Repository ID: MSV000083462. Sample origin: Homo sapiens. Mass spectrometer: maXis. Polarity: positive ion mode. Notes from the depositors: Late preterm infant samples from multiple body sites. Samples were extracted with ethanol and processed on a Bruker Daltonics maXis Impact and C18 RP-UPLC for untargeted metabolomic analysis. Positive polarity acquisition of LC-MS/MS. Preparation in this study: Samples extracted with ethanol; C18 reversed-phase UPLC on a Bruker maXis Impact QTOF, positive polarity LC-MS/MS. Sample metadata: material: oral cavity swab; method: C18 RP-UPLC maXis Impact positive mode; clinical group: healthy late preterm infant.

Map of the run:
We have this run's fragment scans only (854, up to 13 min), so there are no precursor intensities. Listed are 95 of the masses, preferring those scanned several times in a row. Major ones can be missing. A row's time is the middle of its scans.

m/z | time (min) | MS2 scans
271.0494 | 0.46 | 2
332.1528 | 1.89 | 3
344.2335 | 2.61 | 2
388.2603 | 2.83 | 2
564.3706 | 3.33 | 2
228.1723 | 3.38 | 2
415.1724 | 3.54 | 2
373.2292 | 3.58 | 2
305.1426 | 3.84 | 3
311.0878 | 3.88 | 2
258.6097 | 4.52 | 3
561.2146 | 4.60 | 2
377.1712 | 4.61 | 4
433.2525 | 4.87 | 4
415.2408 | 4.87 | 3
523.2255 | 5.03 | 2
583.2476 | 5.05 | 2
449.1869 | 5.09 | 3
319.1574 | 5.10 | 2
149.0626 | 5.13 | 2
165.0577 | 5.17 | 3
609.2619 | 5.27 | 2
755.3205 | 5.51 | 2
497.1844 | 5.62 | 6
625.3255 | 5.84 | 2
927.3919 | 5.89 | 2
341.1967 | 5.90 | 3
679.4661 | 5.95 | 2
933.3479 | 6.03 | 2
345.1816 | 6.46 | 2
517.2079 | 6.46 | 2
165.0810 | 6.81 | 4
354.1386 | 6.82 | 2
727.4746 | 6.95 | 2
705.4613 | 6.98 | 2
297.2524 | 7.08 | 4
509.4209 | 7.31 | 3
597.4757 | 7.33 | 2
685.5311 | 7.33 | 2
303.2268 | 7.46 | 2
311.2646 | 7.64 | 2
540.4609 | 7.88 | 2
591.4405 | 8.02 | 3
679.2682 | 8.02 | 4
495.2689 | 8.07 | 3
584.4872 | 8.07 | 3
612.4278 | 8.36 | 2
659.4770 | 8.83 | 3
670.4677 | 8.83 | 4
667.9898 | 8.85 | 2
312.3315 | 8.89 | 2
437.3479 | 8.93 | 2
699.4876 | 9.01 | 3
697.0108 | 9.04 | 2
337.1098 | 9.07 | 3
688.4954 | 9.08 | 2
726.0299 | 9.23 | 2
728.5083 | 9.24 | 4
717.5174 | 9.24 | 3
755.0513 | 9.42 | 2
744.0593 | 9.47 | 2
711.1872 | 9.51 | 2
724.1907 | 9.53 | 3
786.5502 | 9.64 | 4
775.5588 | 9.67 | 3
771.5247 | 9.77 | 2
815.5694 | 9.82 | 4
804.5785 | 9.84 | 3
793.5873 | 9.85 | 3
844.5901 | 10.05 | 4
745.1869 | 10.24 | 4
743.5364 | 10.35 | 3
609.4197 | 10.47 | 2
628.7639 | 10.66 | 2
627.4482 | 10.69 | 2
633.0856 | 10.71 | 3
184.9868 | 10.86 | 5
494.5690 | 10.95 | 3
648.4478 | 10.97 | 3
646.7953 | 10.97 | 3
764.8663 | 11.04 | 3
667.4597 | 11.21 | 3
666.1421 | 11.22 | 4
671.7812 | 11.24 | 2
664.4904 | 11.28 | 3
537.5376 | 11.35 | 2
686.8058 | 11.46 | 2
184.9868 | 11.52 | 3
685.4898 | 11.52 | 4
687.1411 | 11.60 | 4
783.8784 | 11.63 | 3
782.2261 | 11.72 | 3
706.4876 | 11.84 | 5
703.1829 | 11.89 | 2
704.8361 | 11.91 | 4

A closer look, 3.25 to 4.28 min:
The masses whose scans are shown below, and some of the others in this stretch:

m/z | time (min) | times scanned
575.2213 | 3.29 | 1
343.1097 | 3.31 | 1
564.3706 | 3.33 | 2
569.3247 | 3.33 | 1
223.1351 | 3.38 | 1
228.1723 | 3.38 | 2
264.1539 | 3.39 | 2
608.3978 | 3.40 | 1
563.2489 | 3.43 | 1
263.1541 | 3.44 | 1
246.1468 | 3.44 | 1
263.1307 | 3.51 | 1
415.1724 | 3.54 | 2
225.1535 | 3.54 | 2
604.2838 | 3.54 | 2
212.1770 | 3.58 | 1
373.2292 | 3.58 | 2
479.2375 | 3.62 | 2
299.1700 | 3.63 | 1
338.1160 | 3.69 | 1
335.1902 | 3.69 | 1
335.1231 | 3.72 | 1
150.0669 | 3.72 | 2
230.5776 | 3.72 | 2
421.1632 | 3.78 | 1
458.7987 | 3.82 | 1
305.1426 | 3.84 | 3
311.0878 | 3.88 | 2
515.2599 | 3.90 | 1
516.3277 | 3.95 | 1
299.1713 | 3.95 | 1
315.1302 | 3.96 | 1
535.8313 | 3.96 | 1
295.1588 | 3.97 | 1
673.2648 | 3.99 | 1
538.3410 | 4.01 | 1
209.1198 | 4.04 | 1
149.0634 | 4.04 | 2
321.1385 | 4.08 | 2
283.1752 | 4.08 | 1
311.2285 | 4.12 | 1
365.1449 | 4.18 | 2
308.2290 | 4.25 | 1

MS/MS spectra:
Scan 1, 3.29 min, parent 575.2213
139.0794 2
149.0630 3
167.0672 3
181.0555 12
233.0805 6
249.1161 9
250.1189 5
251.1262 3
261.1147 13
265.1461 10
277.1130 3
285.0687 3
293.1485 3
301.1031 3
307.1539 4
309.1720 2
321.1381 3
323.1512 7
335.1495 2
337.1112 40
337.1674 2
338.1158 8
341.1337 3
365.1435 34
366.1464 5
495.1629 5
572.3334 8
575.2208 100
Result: C31H36NaO9+; most likely C31H36O9 as [M+Na]+. No structure assigned. A better scan would help confirm this.
Assigned peaks: 575.2208: C31H36NaO9+ (precursor); 341.1337: C18H22NaO5+; 337.1674: C18H25O6+; 337.1112: C20H17O5+; 323.1512: C17H23O6+; 309.1720: C17H25O5+; 293.1485: C18H22NaO2+; 265.1461: C15H21O4+; 261.1147: C15H17O4+; 167.0672: C7H12NaO3+

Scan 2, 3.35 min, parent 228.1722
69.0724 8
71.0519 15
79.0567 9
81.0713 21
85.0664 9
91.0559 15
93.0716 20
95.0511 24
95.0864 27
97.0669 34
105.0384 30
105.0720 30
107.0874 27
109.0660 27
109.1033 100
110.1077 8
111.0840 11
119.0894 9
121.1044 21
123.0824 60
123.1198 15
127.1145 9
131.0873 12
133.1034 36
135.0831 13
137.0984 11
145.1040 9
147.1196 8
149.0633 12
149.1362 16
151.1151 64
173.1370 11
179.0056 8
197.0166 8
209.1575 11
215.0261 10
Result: Fragments with one fitting formula: 123.0824 C8H11O+, 107.0874 C8H11+, 95.0864 C7H11+, 95.0511 C6H7O+, 93.0716 C7H9+, 81.0713 C6H9+.

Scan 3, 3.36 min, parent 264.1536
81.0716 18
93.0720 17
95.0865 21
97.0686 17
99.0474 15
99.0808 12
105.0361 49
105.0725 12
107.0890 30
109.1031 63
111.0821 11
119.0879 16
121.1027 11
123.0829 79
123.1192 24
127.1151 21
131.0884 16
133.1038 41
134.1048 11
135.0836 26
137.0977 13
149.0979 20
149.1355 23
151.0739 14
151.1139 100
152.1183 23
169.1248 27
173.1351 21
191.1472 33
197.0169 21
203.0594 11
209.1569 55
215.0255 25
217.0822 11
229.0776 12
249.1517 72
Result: Fragments with one fitting formula: 121.1027 C9H13+, 109.1031 C8H13+, 95.0865 C7H11+, 81.0716 C6H9+.

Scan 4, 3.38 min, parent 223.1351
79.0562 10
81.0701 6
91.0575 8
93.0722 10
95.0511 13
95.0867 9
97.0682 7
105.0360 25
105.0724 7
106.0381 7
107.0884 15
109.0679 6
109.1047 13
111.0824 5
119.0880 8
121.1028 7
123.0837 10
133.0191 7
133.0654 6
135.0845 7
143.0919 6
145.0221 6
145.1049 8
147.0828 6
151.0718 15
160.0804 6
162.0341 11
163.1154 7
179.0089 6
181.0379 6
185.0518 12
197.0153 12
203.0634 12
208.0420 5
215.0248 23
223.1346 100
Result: Ion formula probably C13H19O3+. A better scan would help confirm this. Some main peaks are unassigned, so the spectrum may be mixed.

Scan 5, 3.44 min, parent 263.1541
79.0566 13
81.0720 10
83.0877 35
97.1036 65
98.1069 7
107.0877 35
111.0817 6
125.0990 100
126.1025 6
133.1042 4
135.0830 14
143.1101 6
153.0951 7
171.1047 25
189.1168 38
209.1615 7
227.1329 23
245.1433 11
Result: Neutral losses: H2O to 245.1433, 2 H2O to 227.1329.

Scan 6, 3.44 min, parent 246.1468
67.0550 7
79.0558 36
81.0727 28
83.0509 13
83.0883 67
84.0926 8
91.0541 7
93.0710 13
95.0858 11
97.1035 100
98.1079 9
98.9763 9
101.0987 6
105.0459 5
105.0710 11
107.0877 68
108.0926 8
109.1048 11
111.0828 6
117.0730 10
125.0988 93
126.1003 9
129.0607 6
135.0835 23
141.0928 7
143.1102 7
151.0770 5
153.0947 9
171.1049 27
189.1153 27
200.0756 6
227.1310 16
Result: Fragments with one fitting formula: 93.0710 C7H9+, 83.0509 C5H7O+, 79.0558 C6H7+, 67.0550 C5H7+.

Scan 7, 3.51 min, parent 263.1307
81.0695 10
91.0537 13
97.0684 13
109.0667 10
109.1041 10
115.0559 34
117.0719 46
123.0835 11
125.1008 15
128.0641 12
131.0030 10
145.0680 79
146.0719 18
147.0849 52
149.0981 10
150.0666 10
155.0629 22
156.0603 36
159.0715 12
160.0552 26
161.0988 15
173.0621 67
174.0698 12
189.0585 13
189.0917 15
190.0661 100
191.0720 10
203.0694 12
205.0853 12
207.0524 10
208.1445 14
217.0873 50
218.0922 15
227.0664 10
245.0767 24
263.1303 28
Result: Ion formula probably C15H19O4+. A better scan would help confirm this. Some main peaks are unassigned, so the spectrum may be mixed.

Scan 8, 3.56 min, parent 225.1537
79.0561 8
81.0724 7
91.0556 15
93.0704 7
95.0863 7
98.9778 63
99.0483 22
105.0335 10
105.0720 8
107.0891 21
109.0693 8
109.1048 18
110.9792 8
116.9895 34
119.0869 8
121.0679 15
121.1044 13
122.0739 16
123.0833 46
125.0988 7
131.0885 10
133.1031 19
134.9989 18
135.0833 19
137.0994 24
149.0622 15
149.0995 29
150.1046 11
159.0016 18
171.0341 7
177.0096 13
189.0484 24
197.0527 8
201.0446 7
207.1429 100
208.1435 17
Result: Neutral losses: H2O to 207.1429.

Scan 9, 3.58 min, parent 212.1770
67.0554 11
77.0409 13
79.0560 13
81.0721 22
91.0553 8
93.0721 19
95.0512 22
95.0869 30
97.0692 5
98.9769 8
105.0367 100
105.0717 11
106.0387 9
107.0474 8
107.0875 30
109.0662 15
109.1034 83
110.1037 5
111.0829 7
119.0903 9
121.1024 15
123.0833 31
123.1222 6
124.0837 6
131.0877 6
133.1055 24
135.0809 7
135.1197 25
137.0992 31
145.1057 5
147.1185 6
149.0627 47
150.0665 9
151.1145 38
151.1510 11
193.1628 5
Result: Fragments with one fitting formula: 121.1024 C9H13+, 107.0875 C8H11+, 95.0869 C7H11+, 95.0512 C6H7O+, 79.0560 C6H7+, 67.0554 C5H7+.

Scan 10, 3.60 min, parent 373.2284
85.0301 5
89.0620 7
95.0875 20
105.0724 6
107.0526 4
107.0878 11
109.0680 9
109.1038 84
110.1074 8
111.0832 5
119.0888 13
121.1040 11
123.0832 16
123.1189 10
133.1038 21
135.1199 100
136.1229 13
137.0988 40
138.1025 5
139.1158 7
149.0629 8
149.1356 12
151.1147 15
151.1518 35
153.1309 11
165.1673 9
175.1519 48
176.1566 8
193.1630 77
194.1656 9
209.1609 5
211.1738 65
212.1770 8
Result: Neutral losses: C6H10O5 to 211.1738, C6H12O6 to 193.1630. Fragments with one fitting formula: 123.1189 C9H15+, 95.0875 C7H11+, 85.0301 C4H5O2+.

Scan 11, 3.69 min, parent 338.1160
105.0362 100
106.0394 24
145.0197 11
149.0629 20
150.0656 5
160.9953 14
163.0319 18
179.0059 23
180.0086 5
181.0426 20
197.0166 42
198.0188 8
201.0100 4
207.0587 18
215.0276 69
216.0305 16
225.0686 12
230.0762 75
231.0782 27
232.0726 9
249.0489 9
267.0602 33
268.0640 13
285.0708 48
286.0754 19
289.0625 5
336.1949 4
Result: Formula candidates: C15H20N3O4S+, score 0.42.

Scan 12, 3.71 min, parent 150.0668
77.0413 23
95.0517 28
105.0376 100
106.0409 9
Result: C7H8N3O+; most likely C7H7N3O as [M+H]+. No structure assigned. Some main peaks are unassigned, so the spectrum may be mixed.

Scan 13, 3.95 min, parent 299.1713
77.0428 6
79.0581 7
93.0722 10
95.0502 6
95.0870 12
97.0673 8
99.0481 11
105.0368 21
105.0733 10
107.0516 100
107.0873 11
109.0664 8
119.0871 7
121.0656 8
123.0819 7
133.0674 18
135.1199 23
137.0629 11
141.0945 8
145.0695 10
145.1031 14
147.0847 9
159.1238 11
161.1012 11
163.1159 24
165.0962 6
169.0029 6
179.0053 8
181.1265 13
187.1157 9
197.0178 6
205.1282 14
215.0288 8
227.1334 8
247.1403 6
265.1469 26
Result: Fragments with one fitting formula: 107.0873 C8H11+, 95.0870 C7H11+.

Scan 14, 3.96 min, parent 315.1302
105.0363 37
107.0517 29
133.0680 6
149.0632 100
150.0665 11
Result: Formula candidates: C16H19N4OS+, score 0.10.

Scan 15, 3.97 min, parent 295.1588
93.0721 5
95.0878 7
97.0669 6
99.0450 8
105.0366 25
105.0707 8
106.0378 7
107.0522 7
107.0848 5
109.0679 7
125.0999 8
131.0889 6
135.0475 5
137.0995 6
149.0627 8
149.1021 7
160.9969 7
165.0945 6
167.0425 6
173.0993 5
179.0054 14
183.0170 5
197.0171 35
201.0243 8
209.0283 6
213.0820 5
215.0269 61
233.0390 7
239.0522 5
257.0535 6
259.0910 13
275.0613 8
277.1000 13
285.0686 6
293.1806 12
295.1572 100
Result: Neutral losses: C6H10O4 to 149.1021. Fragments with one fitting formula: 97.0669 C6H9O+.

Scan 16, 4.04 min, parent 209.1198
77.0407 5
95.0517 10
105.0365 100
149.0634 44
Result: Ion formula probably C12H17O3+. A better scan would help confirm this. Some main peaks are unassigned, so the spectrum may be mixed.

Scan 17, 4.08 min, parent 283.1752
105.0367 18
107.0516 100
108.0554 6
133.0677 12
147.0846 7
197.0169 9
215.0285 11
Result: Formula candidates: C16H27O2S+, score 0.21.

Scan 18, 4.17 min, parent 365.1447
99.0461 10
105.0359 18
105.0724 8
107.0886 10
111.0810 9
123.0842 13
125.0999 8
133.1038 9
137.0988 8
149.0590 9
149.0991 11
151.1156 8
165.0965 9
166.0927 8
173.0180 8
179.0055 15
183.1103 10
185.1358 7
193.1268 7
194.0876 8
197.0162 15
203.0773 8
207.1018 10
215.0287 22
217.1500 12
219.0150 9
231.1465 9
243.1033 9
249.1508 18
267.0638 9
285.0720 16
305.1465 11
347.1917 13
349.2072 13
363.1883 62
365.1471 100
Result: Fragments with one fitting formula: 99.0461 C5H7O2+.

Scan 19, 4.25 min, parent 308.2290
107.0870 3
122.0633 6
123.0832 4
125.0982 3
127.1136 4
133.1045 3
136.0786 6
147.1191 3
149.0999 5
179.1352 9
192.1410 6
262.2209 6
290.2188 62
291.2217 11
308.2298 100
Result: Neutral losses: H2O to 290.2188.

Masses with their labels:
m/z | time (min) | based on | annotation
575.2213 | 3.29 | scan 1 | probably C31H36O9 [M+Na]+
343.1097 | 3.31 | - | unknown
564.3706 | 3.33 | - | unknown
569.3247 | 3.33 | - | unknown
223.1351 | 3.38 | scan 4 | tentatively C13H19O3+ (the spectrum may be mixed)
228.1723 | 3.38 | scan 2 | unknown
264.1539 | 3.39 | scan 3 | unknown
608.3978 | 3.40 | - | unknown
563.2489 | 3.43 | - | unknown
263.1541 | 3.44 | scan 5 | unknown
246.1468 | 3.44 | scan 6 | unknown
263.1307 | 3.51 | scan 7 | tentatively C15H19O4+ (the spectrum may be mixed)
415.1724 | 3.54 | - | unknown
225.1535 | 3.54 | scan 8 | unknown
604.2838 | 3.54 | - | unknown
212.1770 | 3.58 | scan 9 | unknown
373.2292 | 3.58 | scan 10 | unknown
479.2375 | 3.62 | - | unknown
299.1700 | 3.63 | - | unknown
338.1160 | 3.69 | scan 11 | unknown
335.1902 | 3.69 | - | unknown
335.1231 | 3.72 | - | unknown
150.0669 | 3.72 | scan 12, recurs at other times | probably C7H7N3O [M+H]+ (the spectrum may be mixed) (perhaps background, or a peak's tail)
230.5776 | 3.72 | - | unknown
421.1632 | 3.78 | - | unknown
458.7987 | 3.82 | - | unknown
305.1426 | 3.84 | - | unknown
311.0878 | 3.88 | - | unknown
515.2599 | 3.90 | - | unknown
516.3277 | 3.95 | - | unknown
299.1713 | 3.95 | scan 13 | unknown
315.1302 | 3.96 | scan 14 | unknown
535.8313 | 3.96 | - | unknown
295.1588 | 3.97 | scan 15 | unknown
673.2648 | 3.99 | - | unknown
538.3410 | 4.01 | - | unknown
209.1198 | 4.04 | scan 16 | tentatively C12H17O3+ (the spectrum may be mixed)
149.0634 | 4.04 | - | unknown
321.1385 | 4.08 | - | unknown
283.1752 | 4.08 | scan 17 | unknown
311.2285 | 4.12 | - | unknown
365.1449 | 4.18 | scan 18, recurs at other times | unknown (perhaps background, or a peak's tail)
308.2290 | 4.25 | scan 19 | unknown